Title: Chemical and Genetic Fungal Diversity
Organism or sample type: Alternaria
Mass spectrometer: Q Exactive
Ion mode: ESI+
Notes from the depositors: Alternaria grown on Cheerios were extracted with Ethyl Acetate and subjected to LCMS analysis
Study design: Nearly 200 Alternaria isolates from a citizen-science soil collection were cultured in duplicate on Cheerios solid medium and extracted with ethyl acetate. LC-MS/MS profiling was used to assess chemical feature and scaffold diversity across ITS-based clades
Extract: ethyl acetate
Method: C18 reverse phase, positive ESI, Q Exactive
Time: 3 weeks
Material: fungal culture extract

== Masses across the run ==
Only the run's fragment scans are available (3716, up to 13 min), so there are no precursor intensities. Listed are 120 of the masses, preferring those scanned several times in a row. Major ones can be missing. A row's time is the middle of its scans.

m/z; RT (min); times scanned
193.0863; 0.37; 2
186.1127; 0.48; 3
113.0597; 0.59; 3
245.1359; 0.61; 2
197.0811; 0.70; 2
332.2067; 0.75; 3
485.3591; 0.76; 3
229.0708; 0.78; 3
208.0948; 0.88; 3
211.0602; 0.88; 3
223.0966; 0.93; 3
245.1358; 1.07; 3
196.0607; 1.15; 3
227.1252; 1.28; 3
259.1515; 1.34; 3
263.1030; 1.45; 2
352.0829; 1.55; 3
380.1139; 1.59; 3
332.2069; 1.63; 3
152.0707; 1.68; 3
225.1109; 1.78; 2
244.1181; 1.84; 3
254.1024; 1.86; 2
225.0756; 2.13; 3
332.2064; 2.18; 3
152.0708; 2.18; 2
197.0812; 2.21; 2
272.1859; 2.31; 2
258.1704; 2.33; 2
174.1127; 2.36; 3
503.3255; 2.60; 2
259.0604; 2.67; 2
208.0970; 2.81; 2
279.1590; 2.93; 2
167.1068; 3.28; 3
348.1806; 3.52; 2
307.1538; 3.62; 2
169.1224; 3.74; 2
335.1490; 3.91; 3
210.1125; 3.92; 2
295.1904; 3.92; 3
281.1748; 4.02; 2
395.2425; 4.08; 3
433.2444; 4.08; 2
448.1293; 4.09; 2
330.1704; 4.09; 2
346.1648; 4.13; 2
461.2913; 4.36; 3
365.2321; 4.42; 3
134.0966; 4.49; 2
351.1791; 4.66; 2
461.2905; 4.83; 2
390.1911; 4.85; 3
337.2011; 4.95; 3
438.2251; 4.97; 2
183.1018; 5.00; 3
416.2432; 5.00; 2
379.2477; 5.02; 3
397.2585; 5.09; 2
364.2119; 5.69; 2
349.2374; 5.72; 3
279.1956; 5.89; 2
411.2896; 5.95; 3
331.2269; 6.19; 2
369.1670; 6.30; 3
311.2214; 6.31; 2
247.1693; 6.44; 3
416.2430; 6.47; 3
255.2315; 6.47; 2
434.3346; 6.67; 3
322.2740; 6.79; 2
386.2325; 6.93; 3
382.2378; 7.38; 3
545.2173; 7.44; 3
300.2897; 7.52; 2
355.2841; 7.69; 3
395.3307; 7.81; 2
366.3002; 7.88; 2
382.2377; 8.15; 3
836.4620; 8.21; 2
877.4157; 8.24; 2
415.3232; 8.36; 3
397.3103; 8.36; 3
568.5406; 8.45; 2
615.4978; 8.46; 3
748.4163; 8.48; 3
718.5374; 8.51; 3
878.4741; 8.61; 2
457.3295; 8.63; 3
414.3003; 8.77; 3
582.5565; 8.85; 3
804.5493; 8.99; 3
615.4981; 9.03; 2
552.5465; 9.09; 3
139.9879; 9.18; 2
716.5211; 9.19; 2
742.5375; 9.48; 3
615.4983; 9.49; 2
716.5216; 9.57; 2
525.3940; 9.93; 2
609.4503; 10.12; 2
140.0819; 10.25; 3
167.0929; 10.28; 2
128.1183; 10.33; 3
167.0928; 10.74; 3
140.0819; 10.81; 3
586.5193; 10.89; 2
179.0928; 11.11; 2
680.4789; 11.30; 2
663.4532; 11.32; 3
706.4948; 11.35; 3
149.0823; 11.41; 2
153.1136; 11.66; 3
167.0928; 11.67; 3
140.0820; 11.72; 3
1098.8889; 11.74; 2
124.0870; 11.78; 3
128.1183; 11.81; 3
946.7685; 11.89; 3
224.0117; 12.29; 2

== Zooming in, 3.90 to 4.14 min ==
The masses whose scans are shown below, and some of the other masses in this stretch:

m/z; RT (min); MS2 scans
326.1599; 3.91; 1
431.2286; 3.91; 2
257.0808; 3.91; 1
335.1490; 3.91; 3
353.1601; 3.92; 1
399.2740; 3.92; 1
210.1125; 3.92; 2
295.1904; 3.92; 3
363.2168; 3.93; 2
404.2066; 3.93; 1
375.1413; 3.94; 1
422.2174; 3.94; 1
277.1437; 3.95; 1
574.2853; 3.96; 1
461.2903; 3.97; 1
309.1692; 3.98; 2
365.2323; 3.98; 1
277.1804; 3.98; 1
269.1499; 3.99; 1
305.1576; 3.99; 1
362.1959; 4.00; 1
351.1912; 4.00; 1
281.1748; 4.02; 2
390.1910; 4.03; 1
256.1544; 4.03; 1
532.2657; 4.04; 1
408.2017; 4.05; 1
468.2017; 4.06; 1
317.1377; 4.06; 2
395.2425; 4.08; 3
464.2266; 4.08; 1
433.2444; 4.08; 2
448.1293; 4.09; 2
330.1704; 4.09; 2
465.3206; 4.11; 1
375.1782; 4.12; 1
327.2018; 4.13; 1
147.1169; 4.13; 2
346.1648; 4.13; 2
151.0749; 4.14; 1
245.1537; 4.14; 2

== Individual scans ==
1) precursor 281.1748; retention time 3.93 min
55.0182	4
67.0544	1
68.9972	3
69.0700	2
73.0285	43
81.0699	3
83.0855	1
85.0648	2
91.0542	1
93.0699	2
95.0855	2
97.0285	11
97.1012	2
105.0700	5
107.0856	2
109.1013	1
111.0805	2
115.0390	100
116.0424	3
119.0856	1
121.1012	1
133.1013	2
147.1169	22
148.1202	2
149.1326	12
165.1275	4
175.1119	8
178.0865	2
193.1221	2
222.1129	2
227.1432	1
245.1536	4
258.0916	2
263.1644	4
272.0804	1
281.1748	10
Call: Ion C16H25O4+, likely [M+H]+ of C16H24O4; structure open. Estimated probability 0.92.
Peak assignments:
  73.0285 C3H5O2+
  97.0285 C5H5O2+
  105.0700 C8H9+
  115.0390 C5H7O3+
  149.1326 C11H17+
  165.1275 C11H17O+
  175.1119 C12H15O+
  245.1536 C16H21O2+ (loss of 2 H2O)
  263.1644 C16H23O3+ (loss of H2O)
  281.1748 C16H25O4+ (precursor)

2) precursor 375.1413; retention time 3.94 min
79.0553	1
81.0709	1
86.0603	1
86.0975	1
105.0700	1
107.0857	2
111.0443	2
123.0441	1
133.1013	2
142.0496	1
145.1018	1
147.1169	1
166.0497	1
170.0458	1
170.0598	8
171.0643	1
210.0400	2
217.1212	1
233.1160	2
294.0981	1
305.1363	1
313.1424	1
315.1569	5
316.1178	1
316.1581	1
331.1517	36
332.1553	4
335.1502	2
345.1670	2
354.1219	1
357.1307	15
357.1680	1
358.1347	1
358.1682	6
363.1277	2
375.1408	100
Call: Ion C18H24NaO7+, likely [M+Na]+ of C18H24O7; structure open. Estimated probability 0.96.
Peak assignments:
  107.0857 C8H11+
  111.0443 C6H7O2+
  305.1363 C15H22NaO5+ (loss of C3H2O2)
  331.1517 C17H24NaO5+ (loss of CO2)
  335.1502 C18H23O6+ (loss of HNaO)
  357.1307 C18H22NaO6+ (loss of H2O)
  375.1408 C18H24NaO7+ (precursor)

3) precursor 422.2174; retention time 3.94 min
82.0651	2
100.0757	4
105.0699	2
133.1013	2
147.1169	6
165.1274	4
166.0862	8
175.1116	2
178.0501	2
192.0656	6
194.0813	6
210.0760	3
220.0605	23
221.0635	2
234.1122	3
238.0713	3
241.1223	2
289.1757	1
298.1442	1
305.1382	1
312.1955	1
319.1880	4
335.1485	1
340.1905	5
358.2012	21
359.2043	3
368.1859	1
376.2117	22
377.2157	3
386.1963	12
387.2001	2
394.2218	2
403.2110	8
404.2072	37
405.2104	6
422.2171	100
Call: Ion C22H32NO7+, likely [M+H]+ of C22H31NO7; structure open. Estimated probability 0.94.
Peak assignments:
  82.0651 C5H8N+
  100.0757 C5H10NO+
  105.0699 C8H9+
  165.1274 C11H17O+
  166.0862 C9H12NO2+
  175.1116 C12H15O+
  178.0501 C9H8NO3+
  192.0656 C10H10NO3+
  194.0813 C10H12NO3+
  210.0760 C10H12NO4+
  220.0605 C11H10NO4+
  234.1122 C13H16NO3+
  238.0713 C11H12NO5+
  241.1223 C16H17O2+
  340.1905 C21H26NO3+
  358.2012 C21H28NO4+ (loss of CH2O2 + H2O)
  376.2117 C21H30NO5+ (loss of CH2O2)
  386.1963 C22H28NO5+ (loss of 2 H2O)
  394.2218 C21H32NO6+ (loss of CO)
  404.2072 C22H30NO6+ (loss of H2O)
  422.2171 C22H32NO7+ (precursor)

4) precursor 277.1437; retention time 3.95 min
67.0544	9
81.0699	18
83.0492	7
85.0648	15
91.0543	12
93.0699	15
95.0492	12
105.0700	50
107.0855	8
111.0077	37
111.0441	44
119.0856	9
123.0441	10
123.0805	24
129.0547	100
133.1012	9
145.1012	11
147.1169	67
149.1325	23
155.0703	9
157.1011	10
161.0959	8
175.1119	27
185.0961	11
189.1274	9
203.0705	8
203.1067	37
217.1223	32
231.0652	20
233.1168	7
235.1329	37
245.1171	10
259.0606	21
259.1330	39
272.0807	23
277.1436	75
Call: Tentative composition C16H21O4+. Estimated probability 0.85.
Peak assignments:
  67.0544 C5H7+
  81.0699 C6H9+
  83.0492 C5H7O+
  85.0648 C5H9O+
  91.0543 C7H7+
  93.0699 C7H9+
  95.0492 C6H7O+
  105.0700 C8H9+
  107.0855 C8H11+
  111.0077 C5H3O3+
  111.0441 C6H7O2+
  119.0856 C9H11+
  123.0441 C7H7O2+
  123.0805 C8H11O+
  129.0547 C6H9O3+
  145.1012 C11H13+
  149.1325 C11H17+
  155.0703 C8H11O3+
  157.1011 C12H13+
  161.0959 C11H13O+
  175.1119 C12H15O+
  185.0961 C13H13O+ (loss of C3H8O3)
  189.1274 C13H17O+ (loss of C3H4O3)
  203.0705 C12H11O3+ (loss of C4H10O)
  203.1067 C13H15O2+ (loss of C3H6O2)
  217.1223 C14H17O2+ (loss of C2H4O2)
  233.1168 C14H17O3+ (loss of C2H4O)
  235.1329 C14H19O3+ (loss of C2H2O)
  245.1171 C15H17O3+ (loss of CH4O)
  259.1330 C16H19O3+ (loss of H2O)
  277.1436 C16H21O4+ (precursor)

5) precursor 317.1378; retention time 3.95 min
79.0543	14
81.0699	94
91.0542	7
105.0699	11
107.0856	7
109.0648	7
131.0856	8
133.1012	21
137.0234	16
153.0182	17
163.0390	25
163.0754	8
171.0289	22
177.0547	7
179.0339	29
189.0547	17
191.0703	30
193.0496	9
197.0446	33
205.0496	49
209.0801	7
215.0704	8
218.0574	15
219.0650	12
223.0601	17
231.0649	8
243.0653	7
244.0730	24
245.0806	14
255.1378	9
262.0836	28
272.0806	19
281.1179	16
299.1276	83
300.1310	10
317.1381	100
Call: Tentative composition C18H21O5+. Estimated probability 0.65.
Peak assignments:
  79.0543 C6H7+
  81.0699 C6H9+
  91.0542 C7H7+
  105.0699 C8H9+
  107.0856 C8H11+
  109.0648 C7H9O+
  131.0856 C10H11+
  137.0234 C7H5O3+
  153.0182 C7H5O4+
  163.0390 C9H7O3+
  163.0754 C10H11O2+
  171.0289 C7H7O5+
  177.0547 C10H9O3+
  179.0339 C9H7O4+
  189.0547 C11H9O3+
  191.0703 C11H11O3+
  193.0496 C10H9O4+
  197.0446 C9H9O5+
  205.0496 C11H9O4+
  209.0801 C11H13O4+
  215.0704 C13H11O3+
  218.0574 C12H10O4+•
  219.0650 C12H11O4+ (loss of C6H10O)
  223.0601 C11H11O5+ (loss of C7H10)
  231.0649 C13H11O4+ (loss of C5H10O)
  243.0653 C14H11O4+ (loss of C4H10O)
  244.0730 C14H12O4+•
  245.0806 C14H13O4+ (loss of C4H8O)
  255.1378 C17H19O2+ (loss of CH2O3)
  262.0836 C14H14O5+•
  281.1179 C18H17O3+ (loss of 2 H2O)
  299.1276 C18H19O4+ (loss of H2O)
  317.1381 C18H21O5+ (precursor)

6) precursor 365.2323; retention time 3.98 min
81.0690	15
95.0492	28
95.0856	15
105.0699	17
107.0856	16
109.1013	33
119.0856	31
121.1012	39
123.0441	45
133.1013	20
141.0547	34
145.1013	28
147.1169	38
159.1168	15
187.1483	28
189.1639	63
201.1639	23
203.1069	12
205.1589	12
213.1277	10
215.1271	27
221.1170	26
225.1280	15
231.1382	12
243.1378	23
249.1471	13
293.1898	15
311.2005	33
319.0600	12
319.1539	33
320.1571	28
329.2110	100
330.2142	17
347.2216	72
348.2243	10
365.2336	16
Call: Ion formula C21H33O5+; adduct and structure open. Estimated probability 1.00.
Peak assignments:
  81.0690 C6H9+
  95.0492 C6H7O+
  95.0856 C7H11+
  105.0699 C8H9+
  107.0856 C8H11+
  109.1013 C8H13+
  119.0856 C9H11+
  123.0441 C7H7O2+
  141.0547 C7H9O3+
  145.1013 C11H13+
  159.1168 C12H15+
  187.1483 C14H19+
  189.1639 C14H21+
  201.1639 C15H21+
  203.1069 C13H15O2+
  205.1589 C14H21O+
  215.1271 C11H19O4+
  221.1170 C13H17O3+
  231.1382 C15H19O2+
  293.1898 C21H25O+
  311.2005 C21H27O2+ (loss of 3 H2O)
  329.2110 C21H29O3+ (loss of 2 H2O)
  347.2216 C21H31O4+ (loss of H2O)
  365.2336 C21H33O5+ (precursor)

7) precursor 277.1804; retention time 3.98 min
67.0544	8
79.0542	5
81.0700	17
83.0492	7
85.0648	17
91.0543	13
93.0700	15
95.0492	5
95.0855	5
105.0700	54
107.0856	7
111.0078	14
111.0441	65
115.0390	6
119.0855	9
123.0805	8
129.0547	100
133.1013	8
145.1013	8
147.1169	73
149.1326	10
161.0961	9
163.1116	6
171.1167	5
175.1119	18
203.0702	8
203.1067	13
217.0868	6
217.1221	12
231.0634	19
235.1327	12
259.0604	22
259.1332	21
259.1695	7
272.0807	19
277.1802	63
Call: Ion formula C17H25O3+; adduct and structure open. Estimated probability 0.99.
Peak assignments:
  67.0544 C5H7+
  79.0542 C6H7+
  81.0700 C6H9+
  83.0492 C5H7O+
  85.0648 C5H9O+
  91.0543 C7H7+
  93.0700 C7H9+
  95.0492 C6H7O+
  95.0855 C7H11+
  105.0700 C8H9+
  107.0856 C8H11+
  111.0078 C5H3O3+
  111.0441 C6H7O2+
  115.0390 C5H7O3+
  119.0855 C9H11+
  123.0805 C8H11O+
  129.0547 C6H9O3+
  145.1013 C11H13+
  149.1326 C11H17+
  161.0961 C11H13O+
  163.1116 C11H15O+
  171.1167 C13H15+
  175.1119 C12H15O+
  203.1067 C13H15O2+ (loss of C4H10O)
  217.1221 C14H17O2+ (loss of C3H8O)
  235.1327 C14H19O3+ (loss of C3H6)
  259.1695 C17H23O2+ (loss of H2O)
  277.1802 C17H25O3+ (precursor)

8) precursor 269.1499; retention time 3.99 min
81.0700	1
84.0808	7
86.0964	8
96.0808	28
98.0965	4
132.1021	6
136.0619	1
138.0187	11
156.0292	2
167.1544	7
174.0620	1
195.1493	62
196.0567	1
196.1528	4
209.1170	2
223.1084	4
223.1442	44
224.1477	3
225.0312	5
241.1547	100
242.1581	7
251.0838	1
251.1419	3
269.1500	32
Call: Ion C13H21N2O4+, likely [M+H]+ of C13H20N2O4; structure open. Estimated probability 0.96.
Peak assignments:
  84.0808 C5H10N+
  86.0964 C5H12N+
  96.0808 C6H10N+
  98.0965 C6H12N+
  132.1021 C6H14NO2+
  138.0187 C6H4NO3+
  167.1544 C10H19N2+
  195.1493 C11H19N2O+ (loss of C2H2O3)
  223.1442 C12H19N2O2+ (loss of CH2O2)
  241.1547 C12H21N2O3+ (loss of CO)
  269.1500 C13H21N2O4+ (precursor)
Structure candidates for C13H20N2O4 [M+H]+, most likely first:
  Gramipiperazine B, CCC(C)C1NC(=O)C2CCCC(C(=O)O)N2C1=O, p=0.25
  CC(C)CC1NC(=O)C2CCCC(C(=O)O)N2C1=O (in silico), p=0.03
  other, p=0.72

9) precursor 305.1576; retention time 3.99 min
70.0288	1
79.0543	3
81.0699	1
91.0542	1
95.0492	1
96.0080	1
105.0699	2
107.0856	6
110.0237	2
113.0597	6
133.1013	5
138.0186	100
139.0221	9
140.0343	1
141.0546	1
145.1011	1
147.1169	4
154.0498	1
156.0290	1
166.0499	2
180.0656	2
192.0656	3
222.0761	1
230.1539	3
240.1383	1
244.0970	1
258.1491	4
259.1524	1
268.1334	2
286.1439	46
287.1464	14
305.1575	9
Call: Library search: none. No confident formula. Low-mass fragments fit 113.0597 C6H9O2+, 107.0856 C8H11+.

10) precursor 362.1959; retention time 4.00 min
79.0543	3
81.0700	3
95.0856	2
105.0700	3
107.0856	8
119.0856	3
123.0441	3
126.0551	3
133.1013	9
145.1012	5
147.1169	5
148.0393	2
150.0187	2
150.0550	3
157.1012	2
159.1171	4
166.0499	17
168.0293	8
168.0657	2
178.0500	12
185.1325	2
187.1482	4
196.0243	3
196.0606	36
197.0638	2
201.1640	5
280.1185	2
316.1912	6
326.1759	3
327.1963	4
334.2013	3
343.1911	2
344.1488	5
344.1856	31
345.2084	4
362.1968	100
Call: Ion formula C20H28NO5+; adduct and structure open. Estimated probability 1.00.
Peak assignments:
  79.0543 C6H7+
  81.0700 C6H9+
  95.0856 C7H11+
  105.0700 C8H9+
  107.0856 C8H11+
  119.0856 C9H11+
  123.0441 C7H7O2+
  126.0551 C6H8NO2+
  145.1012 C11H13+
  148.0393 C8H6NO2+
  150.0187 C7H4NO3+
  150.0550 C8H8NO2+
  157.1012 C12H13+
  159.1171 C12H15+
  166.0499 C8H8NO3+
  168.0293 C7H6NO4+
  168.0657 C8H10NO3+
  178.0500 C9H8NO3+
  185.1325 C14H17+
  187.1482 C14H19+
  196.0243 C8H6NO5+
  196.0606 C9H10NO4+
  201.1640 C15H21+
  280.1185 C14H18NO5+ (loss of C6H10)
  316.1912 C19H26NO3+ (loss of CH2O2)
  326.1759 C20H24NO3+ (loss of 2 H2O)
  334.2013 C19H28NO4+ (loss of CO)
  344.1856 C20H26NO4+ (loss of H2O)
  362.1968 C20H28NO5+ (precursor)

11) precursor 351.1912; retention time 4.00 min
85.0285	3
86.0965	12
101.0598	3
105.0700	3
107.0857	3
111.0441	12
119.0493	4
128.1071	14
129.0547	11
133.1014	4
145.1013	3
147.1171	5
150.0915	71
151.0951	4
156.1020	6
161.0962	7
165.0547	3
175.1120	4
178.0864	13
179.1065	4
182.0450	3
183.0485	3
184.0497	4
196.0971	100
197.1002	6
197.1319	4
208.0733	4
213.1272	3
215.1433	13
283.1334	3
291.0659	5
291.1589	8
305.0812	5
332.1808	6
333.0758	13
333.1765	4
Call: Ion C18H27N2O5+, likely [M+H]+ of C18H26N2O5; structure open. Estimated probability 0.99. Class: Carboxylic acids and derivatives.
Peak assignments:
  86.0965 C5H12N+
  111.0441 C6H7O2+
  119.0493 C8H7O+
  128.1071 C7H14NO+
  129.0547 C6H9O3+
  150.0915 C9H12NO+
  156.1020 C8H14NO2+
  161.0962 C11H13O+
  175.1120 C12H15O+
  178.0864 C10H12NO2+
  179.1065 C11H15O2+
  196.0971 C10H14NO3+
  215.1433 C15H19O+
  291.1589 C17H23O4+ (loss of CH4N2O)

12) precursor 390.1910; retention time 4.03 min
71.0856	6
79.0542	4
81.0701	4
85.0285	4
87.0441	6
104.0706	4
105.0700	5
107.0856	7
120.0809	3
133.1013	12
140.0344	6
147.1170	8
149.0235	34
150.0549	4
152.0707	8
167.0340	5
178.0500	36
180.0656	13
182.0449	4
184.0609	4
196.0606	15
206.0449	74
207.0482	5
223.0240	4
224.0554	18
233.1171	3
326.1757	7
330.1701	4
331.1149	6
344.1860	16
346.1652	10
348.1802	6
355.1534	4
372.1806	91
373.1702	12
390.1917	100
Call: Ion formula C21H28NO6+; adduct and structure open. Estimated probability 1.00.
Peak assignments:
  71.0856 C5H11+
  79.0542 C6H7+
  81.0701 C6H9+
  85.0285 C4H5O2+
  87.0441 C4H7O2+
  104.0706 C4H10NO2+
  105.0700 C8H9+
  107.0856 C8H11+
  140.0344 C6H6NO3+
  149.0235 C8H5O3+
  150.0549 C8H8NO2+
  152.0707 C8H10NO2+
  167.0340 C8H7O4+
  178.0500 C9H8NO3+
  180.0656 C9H10NO3+
  182.0449 C8H8NO4+
  196.0606 C9H10NO4+
  206.0449 C10H8NO4+
  223.0240 C10H7O6+
  224.0554 C10H10NO5+
  326.1757 C20H24NO3+ (loss of CH2O2 + H2O)
  330.1701 C19H24NO4+ (loss of C2H4O2)
  344.1860 C20H26NO4+ (loss of CH2O2)
  346.1652 C19H24NO5+ (loss of C2H4O)
  348.1802 C19H26NO5+ (loss of C2H2O)
  355.1534 C21H23O5+ (loss of H2O + NH3)
  372.1806 C21H26NO5+ (loss of H2O)
  390.1917 C21H28NO6+ (precursor)

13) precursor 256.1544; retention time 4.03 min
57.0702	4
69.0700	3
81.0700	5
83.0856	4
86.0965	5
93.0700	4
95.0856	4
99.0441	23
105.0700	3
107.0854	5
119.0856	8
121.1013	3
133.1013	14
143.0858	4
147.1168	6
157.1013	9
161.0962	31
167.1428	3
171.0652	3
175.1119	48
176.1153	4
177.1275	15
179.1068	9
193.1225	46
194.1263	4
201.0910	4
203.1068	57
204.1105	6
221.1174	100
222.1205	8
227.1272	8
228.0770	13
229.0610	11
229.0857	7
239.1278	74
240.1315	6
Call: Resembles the [M+NH4]+ spectrum of Ambrosic acid (C=C(C(=O)O)C1CC2(C)C(=O)CCC23OC1CC3C, m/z 282.1700); the precursor differs by -C2H2. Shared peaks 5, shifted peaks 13. That gives C13H18O4 ([M+NH4]+). The scaffold is a hypothesis.
Peak assignments:
  81.0700 C6H9+
  93.0700 C7H9+
  99.0441 C5H7O2+
  105.0700 C8H9+
  107.0854 C8H11+
  119.0856 C9H11+
  143.0858 C11H11+
  157.1013 C12H13+
  161.0962 C11H13O+
  175.1119 C12H15O+
  177.1275 C12H17O+ (loss of CH5NO3)
  193.1225 C12H17O2+ (loss of CH5NO2)
  203.1068 C13H15O2+ (loss of 2 H2O + NH3)
  221.1174 C13H17O3+ (loss of H2O + NH3)
  239.1278 C13H19O4+ (loss of NH3)

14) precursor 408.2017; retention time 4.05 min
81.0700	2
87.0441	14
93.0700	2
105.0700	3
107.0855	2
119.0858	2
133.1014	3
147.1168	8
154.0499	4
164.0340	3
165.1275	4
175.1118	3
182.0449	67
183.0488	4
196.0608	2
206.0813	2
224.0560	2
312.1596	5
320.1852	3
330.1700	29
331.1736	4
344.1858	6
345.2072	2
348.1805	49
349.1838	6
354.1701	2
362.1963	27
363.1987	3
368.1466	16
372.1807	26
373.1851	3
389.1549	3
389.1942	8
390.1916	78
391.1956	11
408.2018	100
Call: Ion C21H30NO7+, likely [M+H]+ of C21H29NO7; structure open. Estimated probability 0.94.
Peak assignments:
  87.0441 C4H7O2+
  105.0700 C8H9+
  154.0499 C7H8NO3+
  165.1275 C11H17O+
  182.0449 C8H8NO4+
  312.1596 C19H22NO3+
  320.1852 C18H26NO4+ (loss of C3H4O3)
  330.1700 C19H24NO4+ (loss of C2H6O3)
  344.1858 C20H26NO4+ (loss of CH2O2 + H2O)
  348.1805 C19H26NO5+ (loss of C2H4O2)
  362.1963 C20H28NO5+ (loss of CH2O2)
  372.1807 C21H26NO5+ (loss of 2 H2O)
  390.1916 C21H28NO6+ (loss of H2O)
  408.2018 C21H30NO7+ (precursor)
Structure candidates for C21H29NO7 [M+H]+, most likely first:
  CC(=O)OCCNc1cc(C2C(C)C(O)C(O)C3CCCCC32)oc(=O)c1C=O (in silico), p=0.14
  other, p=0.86

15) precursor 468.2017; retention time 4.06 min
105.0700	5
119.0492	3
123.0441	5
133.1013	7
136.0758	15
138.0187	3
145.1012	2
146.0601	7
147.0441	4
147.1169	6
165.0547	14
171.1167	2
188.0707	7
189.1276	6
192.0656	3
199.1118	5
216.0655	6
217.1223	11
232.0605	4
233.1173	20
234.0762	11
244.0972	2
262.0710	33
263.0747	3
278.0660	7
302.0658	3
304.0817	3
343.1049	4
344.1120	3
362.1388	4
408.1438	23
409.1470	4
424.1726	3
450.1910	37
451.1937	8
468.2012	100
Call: Ion formula C26H30NO7+; adduct and structure open. Estimated probability 0.91.
Peak assignments:
  105.0700 C8H9+
  119.0492 C8H7O+
  123.0441 C7H7O2+
  136.0758 C8H10NO+
  138.0187 C6H4NO3+
  145.1012 C11H13+
  146.0601 C9H8NO+
  147.0441 C9H7O2+
  165.0547 C9H9O3+
  171.1167 C13H15+
  188.0707 C11H10NO2+
  189.1276 C13H17O+
  192.0656 C10H10NO3+
  199.1118 C14H15O+
  216.0655 C12H10NO3+
  217.1223 C14H17O2+
  232.0605 C12H10NO4+
  233.1173 C14H17O3+
  234.0762 C12H12NO4+
  244.0972 C14H14NO3+
  262.0710 C13H12NO5+
  278.0660 C13H12NO6+
  302.0658 C15H12NO6+
  304.0817 C15H14NO6+
  343.1049 C18H17NO6+•
  344.1120 C18H18NO6+
  362.1388 C22H20NO4+
  408.1438 C23H22NO6+ (loss of C3H8O)
  450.1910 C26H28NO6+ (loss of H2O)
  468.2012 C26H30NO7+ (precursor)

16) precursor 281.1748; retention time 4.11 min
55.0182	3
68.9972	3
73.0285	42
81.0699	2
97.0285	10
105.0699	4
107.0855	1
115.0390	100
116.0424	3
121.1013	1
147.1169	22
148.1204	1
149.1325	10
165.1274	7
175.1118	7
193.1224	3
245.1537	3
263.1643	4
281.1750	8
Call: Ion C16H25O4+, likely [M+H]+ of C16H24O4; structure open. Estimated probability 0.92.
Peak assignments:
  73.0285 C3H5O2+
  97.0285 C5H5O2+
  115.0390 C5H7O3+
  149.1325 C11H17+
  165.1274 C11H17O+
  175.1118 C12H15O+
  281.1750 C16H25O4+ (precursor)

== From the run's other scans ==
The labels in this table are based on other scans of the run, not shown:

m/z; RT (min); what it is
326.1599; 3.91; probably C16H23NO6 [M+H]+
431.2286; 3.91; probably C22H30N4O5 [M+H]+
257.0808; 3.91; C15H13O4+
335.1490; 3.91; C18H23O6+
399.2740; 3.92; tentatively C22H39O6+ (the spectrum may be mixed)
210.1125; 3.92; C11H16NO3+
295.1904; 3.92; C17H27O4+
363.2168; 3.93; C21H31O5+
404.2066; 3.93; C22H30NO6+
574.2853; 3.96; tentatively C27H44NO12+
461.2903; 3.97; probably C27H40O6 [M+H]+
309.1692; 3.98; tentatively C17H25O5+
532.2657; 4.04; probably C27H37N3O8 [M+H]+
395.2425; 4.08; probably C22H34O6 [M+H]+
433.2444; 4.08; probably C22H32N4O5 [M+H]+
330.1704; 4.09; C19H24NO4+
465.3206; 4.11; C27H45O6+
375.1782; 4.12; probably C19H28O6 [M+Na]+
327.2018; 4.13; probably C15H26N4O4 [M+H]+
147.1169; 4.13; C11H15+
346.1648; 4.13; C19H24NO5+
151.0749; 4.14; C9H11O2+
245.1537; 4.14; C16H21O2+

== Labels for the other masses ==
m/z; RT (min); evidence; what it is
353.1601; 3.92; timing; probably [M+H]+ of the molecule that gives 375.1413 (C18H24O7)
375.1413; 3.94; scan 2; probably C18H24O7 [M+Na]+
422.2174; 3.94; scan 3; probably C22H31NO7 [M+H]+
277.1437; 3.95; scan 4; tentatively C16H21O4+
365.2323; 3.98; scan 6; C21H33O5+
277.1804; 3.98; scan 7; C17H25O3+
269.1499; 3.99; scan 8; probably C13H20N2O4 [M+H]+
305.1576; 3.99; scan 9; no label
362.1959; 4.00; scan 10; C20H28NO5+
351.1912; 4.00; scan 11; probably C18H26N2O5 [M+H]+
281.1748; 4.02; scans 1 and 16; probably C16H24O4 [M+H]+
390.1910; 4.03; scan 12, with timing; probably [M+H-H2O]+ of the molecule that gives 408.2017 (C21H29NO7)
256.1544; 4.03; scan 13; probably C13H18O4 [M+NH4]+
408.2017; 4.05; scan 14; probably C21H29NO7 [M+H]+
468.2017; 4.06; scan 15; C26H30NO7+
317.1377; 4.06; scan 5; tentatively C18H21O5+
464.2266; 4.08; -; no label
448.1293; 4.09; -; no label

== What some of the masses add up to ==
- At 3.94 min, 2 masses probably come from one molecule, C18H24O7: 375.1413 [M+Na]+ and 353.1601 [M+H]+.
- At 4.05 min, 2 masses probably come from one molecule, C21H29NO7: 408.2017 [M+H]+ and 390.1910 [M+H-H2O]+.